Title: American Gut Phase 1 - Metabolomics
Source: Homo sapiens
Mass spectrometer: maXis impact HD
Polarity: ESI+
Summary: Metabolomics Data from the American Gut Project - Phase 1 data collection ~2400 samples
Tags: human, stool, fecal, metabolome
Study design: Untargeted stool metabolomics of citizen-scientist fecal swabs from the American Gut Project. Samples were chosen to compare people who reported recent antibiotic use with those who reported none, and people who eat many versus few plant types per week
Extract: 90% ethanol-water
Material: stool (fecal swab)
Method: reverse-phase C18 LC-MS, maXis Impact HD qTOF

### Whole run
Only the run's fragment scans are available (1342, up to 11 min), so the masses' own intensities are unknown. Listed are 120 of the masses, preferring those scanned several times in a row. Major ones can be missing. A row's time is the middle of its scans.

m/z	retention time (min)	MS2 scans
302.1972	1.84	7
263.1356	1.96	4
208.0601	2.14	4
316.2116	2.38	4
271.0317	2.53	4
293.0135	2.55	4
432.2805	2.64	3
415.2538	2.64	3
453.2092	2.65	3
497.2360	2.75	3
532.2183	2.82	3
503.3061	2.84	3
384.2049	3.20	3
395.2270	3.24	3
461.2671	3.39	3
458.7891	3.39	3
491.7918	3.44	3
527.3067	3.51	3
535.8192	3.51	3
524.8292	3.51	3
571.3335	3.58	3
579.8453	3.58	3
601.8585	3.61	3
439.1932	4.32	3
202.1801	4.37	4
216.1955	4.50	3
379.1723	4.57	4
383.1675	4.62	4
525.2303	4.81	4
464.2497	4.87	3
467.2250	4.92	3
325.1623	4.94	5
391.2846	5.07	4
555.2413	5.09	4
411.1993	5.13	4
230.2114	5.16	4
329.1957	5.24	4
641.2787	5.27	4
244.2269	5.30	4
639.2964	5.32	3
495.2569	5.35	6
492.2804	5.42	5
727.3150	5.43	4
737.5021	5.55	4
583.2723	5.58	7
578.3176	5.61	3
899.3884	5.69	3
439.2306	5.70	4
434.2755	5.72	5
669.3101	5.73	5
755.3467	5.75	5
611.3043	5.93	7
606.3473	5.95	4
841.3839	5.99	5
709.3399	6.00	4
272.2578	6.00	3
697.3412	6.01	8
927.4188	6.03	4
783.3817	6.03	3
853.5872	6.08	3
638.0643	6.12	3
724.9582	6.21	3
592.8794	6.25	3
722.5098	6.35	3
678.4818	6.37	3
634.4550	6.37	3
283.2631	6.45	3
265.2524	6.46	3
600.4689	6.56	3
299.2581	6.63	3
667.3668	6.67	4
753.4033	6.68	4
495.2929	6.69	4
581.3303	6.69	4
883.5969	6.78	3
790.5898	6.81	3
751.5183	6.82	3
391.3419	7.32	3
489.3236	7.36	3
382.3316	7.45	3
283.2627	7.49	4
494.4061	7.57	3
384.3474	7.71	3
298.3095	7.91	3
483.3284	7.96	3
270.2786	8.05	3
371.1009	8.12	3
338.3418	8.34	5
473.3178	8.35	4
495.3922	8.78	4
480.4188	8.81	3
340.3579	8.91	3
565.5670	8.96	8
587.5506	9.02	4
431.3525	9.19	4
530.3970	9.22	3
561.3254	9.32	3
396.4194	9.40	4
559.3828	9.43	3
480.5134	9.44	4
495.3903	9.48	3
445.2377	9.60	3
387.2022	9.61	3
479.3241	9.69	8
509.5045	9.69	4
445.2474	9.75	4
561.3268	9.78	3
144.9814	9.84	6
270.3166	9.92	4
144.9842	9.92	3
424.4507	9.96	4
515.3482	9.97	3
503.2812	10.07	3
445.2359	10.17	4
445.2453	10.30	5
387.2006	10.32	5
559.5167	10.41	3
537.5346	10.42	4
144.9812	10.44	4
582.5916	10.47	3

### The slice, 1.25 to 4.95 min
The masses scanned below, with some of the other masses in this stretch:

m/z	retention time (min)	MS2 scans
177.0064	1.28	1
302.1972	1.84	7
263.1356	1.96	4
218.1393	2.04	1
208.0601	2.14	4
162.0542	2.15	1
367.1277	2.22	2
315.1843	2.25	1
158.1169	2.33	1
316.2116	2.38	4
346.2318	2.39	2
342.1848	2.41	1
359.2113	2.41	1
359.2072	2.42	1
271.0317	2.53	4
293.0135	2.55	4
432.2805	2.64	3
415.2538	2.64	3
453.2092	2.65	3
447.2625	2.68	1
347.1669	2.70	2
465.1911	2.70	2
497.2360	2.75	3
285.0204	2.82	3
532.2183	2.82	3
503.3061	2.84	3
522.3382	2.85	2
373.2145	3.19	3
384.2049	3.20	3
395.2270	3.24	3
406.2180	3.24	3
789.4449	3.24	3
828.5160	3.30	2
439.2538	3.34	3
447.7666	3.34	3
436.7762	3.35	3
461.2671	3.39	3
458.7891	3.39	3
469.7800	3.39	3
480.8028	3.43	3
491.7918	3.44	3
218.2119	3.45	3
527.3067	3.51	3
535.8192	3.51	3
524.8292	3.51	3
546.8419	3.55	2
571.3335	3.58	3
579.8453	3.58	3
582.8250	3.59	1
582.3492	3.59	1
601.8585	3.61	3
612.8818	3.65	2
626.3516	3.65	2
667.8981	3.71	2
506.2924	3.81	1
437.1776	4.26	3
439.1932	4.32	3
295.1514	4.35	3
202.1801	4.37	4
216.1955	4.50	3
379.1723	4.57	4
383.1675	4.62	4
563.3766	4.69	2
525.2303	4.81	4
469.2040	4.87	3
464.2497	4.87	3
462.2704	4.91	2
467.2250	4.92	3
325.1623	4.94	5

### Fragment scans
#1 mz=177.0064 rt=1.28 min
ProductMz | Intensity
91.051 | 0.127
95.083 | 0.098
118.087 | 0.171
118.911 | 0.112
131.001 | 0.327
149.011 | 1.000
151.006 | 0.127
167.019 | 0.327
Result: Likely metal adduct ion.

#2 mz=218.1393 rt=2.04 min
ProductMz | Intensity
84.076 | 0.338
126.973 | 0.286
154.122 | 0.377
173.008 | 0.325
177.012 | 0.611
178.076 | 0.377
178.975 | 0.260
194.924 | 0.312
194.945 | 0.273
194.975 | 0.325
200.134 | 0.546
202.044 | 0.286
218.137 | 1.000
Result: Losses from the precursor: CH2O2 + H2O to 154.122. Ion formula C10H20NO4+; adduct and structure open. A better scan would help confirm this.

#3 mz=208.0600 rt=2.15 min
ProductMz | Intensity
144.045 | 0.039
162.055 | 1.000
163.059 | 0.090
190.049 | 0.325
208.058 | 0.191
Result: Losses from the precursor: H2O to 190.049, CH2O2 to 162.055. C10H10NO4+; most likely C10H9NO4 as [M+H]+. No structure assigned. A better scan would help confirm this.

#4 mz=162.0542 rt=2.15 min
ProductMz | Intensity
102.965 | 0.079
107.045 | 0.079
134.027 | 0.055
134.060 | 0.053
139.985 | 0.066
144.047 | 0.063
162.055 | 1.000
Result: Losses from the precursor: CO to 134.060. Ion formula probably C9H8NO2+. Possibly formed in the source.

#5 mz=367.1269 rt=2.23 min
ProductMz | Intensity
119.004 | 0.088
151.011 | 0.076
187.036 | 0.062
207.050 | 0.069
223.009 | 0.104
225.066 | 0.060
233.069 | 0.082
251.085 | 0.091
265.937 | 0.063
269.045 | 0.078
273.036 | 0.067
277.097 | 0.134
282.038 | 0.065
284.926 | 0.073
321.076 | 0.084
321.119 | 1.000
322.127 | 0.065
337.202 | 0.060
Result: Losses from the precursor: CH2O2 to 321.119. Ion formula probably C20H19N2O5+. A better scan would help confirm this.

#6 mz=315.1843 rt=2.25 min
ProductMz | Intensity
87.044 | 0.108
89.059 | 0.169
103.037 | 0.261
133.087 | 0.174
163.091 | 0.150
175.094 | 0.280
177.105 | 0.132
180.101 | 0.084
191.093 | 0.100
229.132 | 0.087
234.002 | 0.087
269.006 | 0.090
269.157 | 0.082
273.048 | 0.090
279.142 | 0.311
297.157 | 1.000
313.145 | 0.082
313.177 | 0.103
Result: Fragments with one fitting formula: 89.059 C4H9O2+, 87.044 C4H7O2+. Often a marker: 89.059 (polyethylene glycol unit); isomers are possible. Formula: undetermined. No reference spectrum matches.

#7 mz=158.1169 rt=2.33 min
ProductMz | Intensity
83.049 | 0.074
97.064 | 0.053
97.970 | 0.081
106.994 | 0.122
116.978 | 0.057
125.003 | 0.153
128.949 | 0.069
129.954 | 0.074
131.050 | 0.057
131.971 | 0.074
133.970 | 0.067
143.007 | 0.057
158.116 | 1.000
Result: Ion formula C8H16NO2+; adduct and structure open. A better scan would help confirm this.

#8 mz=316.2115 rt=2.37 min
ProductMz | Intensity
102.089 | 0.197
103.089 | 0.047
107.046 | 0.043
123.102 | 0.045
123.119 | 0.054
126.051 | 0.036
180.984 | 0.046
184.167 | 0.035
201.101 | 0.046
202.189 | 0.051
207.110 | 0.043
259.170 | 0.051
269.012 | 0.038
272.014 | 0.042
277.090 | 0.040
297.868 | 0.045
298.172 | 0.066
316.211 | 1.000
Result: Ion formula probably C16H30NO5+. A better scan would help confirm this.

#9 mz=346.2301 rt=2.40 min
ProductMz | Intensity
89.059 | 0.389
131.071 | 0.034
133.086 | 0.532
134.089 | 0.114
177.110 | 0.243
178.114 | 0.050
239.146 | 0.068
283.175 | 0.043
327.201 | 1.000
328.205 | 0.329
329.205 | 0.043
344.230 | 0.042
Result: Fragments with one fitting formula: 133.086 C6H13O3+, 89.059 C4H9O2+. Often a marker: 133.086 (polyethylene glycol unit), 89.059 (polyethylene glycol unit); isomers are possible. Formula: undetermined. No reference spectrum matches.

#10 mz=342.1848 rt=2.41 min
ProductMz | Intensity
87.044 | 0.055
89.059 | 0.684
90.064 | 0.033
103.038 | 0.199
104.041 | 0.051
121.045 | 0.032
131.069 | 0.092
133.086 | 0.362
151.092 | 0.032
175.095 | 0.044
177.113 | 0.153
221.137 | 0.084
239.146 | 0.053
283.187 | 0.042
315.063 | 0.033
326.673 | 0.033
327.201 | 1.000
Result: Reads as magnesium adduct ion (MgC18H28N3S+).

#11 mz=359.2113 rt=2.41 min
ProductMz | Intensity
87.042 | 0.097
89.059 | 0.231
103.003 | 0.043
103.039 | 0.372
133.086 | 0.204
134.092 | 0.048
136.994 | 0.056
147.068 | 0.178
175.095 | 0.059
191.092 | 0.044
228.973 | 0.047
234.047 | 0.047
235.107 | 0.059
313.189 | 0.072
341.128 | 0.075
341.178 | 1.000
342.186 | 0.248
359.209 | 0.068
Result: Reads as magnesium adduct ion (MgC17H35O4S+).

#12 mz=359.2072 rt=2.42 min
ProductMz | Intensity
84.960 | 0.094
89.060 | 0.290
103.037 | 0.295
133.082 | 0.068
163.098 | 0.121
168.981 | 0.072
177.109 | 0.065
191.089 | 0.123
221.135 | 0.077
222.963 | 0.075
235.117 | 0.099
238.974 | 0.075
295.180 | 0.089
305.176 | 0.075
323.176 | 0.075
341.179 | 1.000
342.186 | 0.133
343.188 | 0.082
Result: Reads as magnesium adduct ion (MgC17H35O4S+).

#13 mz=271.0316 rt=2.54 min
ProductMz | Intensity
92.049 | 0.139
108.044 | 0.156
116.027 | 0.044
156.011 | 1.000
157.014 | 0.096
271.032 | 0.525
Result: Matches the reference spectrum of sulfamethizole. Formula C9H10N4O2S2, ion [M+H]+, structure Cc1nnc(NS(=O)(=O)c2ccc(N)cc2)s1.

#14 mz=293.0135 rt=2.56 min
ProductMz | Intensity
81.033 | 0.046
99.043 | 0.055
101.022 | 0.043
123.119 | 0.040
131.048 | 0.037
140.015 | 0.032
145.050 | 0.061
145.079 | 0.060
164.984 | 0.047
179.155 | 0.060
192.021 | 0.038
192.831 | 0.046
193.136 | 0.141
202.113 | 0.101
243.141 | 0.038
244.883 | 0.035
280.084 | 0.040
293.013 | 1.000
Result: Elutes with scan 13, and the two masses fit one molecule, C9H10N4O2S2, as [M+H]+ there and [M+Na]+ here. That would make the ion C9H10N4NaO2S2+.

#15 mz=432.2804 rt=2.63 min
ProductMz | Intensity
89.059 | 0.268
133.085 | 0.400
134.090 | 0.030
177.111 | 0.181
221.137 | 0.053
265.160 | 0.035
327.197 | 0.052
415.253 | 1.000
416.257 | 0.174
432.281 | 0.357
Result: Losses from the precursor: NH3 to 415.253. Likely Nonaethylene glycol, OCCOCCOCCOCCOCCOCCOCCOCCOCCO (C18H38O10, [M+NH4]+).
Chance of each structure for C18H38O10 [M+NH4]+:
Nonaethylene glycol, OCCOCCOCCOCCOCCOCCOCCOCCOCCO, p=87%
none of these, p=13%

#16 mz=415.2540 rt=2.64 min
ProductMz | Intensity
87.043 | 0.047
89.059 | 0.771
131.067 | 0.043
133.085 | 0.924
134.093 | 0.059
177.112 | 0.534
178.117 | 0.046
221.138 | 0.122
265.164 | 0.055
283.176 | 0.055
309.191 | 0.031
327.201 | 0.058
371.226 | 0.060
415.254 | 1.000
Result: Elutes with scan 15, and the two masses fit one molecule, C18H38O10, as [M+NH4]+ there and [M+H]+ here. Neutral formula C18H38O10 ([M+H]+); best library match Nonaethylene glycol, SMILES OCCOCCOCCOCCOCCOCCOCCOCCOCCO.

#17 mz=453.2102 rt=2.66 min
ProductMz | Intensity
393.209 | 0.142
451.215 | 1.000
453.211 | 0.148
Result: Appears at about the same time as scan 15, and together they fit one molecule, C18H38O10, as [M+NH4]+ there and [M+K]+ here. That would make the ion C18H38KO10+.

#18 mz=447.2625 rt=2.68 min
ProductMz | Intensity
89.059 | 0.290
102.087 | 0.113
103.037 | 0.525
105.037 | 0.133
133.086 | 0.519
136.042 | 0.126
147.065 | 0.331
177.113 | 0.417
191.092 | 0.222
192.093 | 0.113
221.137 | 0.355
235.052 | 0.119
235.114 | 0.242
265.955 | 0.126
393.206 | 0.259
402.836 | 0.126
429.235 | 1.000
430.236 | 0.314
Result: Fragments with one fitting formula: 89.059 C4H9O2+. Often a marker: 89.059 (polyethylene glycol unit); isomers are possible. Formula: undetermined. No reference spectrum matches.

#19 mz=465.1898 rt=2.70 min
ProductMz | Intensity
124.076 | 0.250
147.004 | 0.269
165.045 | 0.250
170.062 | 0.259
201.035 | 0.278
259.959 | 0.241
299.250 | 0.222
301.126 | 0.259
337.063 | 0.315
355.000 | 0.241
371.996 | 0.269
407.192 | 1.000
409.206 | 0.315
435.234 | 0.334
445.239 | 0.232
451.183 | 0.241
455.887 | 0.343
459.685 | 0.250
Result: Ion formula probably C25H30NaO7+. A better scan would help confirm this.

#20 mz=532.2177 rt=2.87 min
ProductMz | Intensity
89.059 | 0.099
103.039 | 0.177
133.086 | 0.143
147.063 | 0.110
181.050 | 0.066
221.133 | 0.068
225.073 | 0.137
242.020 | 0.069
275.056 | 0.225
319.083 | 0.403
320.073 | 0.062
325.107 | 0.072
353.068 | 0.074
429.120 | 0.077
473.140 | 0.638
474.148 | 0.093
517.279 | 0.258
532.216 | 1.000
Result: Fragments with one fitting formula: 103.039 C4H7O3+, 89.059 C4H9O2+. Often a marker: 89.059 (polyethylene glycol unit); isomers are possible. Formula: undetermined. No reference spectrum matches.

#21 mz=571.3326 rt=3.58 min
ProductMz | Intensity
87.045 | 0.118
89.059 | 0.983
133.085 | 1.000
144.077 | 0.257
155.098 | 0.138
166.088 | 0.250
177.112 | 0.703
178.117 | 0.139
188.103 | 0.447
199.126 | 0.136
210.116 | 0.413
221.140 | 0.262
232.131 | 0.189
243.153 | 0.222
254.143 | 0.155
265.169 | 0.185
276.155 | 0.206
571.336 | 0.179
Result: Ion formula probably C26H51O13+. Another ion of the same compound would help confirm this.

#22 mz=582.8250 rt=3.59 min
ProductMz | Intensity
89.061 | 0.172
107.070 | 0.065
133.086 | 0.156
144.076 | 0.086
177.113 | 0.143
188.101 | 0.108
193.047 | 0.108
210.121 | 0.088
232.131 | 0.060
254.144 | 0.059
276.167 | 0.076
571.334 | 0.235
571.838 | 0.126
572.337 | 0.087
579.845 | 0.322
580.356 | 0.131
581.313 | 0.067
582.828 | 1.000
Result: Fragments with one fitting formula: 144.076 C5H10N3O2+, 133.086 C6H13O3+, 107.070 C4H11O3+. Often a marker: 133.086 (polyethylene glycol unit); isomers are possible. Formula: undetermined. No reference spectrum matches.

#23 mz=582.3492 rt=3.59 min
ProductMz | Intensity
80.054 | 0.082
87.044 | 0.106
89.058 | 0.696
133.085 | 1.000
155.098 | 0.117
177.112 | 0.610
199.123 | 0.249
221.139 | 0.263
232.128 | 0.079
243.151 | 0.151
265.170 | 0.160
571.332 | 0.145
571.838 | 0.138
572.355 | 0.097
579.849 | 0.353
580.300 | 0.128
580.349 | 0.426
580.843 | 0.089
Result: Ion formula probably C27H52NO12+. A better scan would help confirm this.

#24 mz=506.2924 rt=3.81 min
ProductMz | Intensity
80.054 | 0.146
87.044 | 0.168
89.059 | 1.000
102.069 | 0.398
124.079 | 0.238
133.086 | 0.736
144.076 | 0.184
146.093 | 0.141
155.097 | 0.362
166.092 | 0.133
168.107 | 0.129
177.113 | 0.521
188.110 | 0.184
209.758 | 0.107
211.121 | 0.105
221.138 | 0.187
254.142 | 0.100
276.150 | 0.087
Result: Fragments with one fitting formula: 144.076 C5H10N3O2+, 133.086 C6H13O3+, 89.059 C4H9O2+, 87.044 C4H7O2+. Often a marker: 133.086 (polyethylene glycol unit), 89.059 (polyethylene glycol unit); isomers are possible. Formula: undetermined. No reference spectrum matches.

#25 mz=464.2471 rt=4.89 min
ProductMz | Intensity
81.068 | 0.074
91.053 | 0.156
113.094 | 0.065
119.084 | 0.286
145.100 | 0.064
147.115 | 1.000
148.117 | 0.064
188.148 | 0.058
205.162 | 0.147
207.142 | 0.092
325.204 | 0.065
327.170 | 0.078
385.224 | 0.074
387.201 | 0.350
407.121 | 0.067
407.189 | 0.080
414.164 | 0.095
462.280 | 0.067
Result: Ion formula probably C21H38NO10+. A better scan would help confirm this.

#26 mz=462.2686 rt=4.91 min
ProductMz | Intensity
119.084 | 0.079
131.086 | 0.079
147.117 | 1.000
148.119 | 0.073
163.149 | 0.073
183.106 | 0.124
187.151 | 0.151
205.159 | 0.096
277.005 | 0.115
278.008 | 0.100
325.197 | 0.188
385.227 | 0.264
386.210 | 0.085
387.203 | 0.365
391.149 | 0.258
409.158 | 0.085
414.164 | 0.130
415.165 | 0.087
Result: Ion formula probably C27H36N5S+.
Chance of each structure for C27H35N5S [M+H]+:
CC(C)Cn1c(SCc2ccc(C(C)(C)C)cc2)nnc1C(N)Cc1c[nH]c2ccccc12, p=31%
none of these, p=69%

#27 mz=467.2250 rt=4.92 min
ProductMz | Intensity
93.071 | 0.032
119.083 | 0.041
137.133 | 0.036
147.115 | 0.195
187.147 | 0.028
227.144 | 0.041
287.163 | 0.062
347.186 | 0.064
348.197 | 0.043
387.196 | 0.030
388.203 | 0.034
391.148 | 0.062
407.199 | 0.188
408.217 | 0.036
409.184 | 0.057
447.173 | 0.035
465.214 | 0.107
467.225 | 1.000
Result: Losses from the precursor: C6H12O6 to 287.163. Ion formula probably C22H36NaO9+. A better scan would help confirm this.

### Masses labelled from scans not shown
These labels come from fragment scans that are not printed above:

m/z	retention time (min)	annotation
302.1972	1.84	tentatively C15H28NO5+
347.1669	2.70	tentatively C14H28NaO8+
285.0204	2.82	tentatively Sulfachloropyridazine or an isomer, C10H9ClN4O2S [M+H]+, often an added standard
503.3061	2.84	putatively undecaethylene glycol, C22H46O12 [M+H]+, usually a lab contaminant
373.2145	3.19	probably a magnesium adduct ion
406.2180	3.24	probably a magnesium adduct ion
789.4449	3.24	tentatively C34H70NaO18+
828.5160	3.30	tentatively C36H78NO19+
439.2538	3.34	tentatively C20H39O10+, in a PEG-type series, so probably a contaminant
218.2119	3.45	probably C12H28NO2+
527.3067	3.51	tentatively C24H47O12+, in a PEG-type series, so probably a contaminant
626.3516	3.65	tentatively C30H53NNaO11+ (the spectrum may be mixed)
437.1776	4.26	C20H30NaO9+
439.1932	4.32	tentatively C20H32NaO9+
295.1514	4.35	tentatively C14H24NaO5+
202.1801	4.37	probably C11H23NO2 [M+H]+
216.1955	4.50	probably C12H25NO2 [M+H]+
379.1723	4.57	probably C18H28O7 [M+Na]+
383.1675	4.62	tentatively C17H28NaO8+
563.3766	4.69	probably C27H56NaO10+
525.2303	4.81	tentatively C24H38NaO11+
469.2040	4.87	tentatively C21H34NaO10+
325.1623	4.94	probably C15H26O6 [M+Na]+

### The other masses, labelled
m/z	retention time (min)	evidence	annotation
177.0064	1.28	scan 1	probably a metal adduct ion
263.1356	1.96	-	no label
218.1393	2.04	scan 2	probably C10H20NO4+
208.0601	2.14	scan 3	probably C10H9NO4 [M+H]+
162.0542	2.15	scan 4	tentatively C9H8NO2+
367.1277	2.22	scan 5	tentatively C20H19N2O5+
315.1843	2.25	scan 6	no label
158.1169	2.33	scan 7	probably C8H16NO2+
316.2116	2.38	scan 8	tentatively C16H30NO5+
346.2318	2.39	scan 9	no label
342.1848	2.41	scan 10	probably a magnesium adduct ion
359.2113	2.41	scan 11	probably a magnesium adduct ion
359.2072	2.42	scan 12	probably a magnesium adduct ion
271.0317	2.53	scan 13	putatively sulfamethizole, C9H10N4O2S2 [M+H]+, often an added standard
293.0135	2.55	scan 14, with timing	probably [M+Na]+ of the molecule that gives 271.0317 (putatively sulfamethizole), often an added standard
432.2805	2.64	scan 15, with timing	probably [M+NH4]+ of the molecule that gives 415.2538 (putatively Nonaethylene glycol), usually a lab contaminant
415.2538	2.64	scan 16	putatively Nonaethylene glycol, C18H38O10 [M+H]+, usually a lab contaminant
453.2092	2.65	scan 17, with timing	probably [M+K]+ of the molecule that gives 415.2538 (putatively Nonaethylene glycol), usually a lab contaminant
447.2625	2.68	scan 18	no label
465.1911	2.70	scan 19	tentatively C25H30NaO7+
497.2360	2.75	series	probably an ethoxylated polymer, in a series 44.026 Da apart in neutral mass
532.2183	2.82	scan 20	no label
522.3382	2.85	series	probably an ethoxylated polymer, in a series 44.026 Da apart in neutral mass
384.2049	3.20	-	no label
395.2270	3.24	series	probably an ethoxylated polymer, in a series 44.026 Da apart in neutral mass
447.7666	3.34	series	probably an ethoxylated polymer, in a series 44.026 Da apart in neutral mass
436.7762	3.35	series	probably an ethoxylated polymer, in a series 44.026 Da apart in neutral mass
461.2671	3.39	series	probably an ethoxylated polymer, in a series 44.026 Da apart in neutral mass
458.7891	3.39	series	probably an ethoxylated polymer, in a series 44.026 Da apart in neutral mass
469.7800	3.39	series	probably an ethoxylated polymer, in a series 44.026 Da apart in neutral mass
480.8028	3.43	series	probably an ethoxylated polymer, in a series 44.026 Da apart in neutral mass
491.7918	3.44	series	probably an ethoxylated polymer, in a series 44.026 Da apart in neutral mass
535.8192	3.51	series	probably an ethoxylated polymer, in a series 44.026 Da apart in neutral mass
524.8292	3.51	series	probably an ethoxylated polymer, in a series 44.026 Da apart in neutral mass
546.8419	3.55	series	probably an ethoxylated polymer, in a series 44.026 Da apart in neutral mass
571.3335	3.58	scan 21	tentatively C26H51O13+, in a PEG-type series, so probably a contaminant
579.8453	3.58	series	probably an ethoxylated polymer, in a series 44.026 Da apart in neutral mass
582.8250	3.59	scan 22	no label
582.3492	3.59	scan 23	tentatively C27H52NO12+
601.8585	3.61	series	probably an ethoxylated polymer, in a series 44.026 Da apart in neutral mass
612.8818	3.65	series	probably an ethoxylated polymer, in a series 44.026 Da apart in neutral mass
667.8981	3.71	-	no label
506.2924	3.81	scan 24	no label
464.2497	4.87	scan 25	tentatively C21H38NO10+
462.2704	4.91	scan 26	tentatively C27H36N5S+
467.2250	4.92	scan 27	tentatively C22H36NaO9+

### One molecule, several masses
- At 2.53 min, 2 masses probably come from one molecule, putatively sulfamethizole (C9H10N4O2S2), often an added standard: 271.0317 [M+H]+ and 293.0135 [M+Na]+.
- At 2.64 min, 3 masses probably come from one molecule, putatively Nonaethylene glycol (C18H38O10), usually a lab contaminant: 415.2538 [M+H]+, 432.2805 [M+NH4]+ and 453.2092 [M+K]+.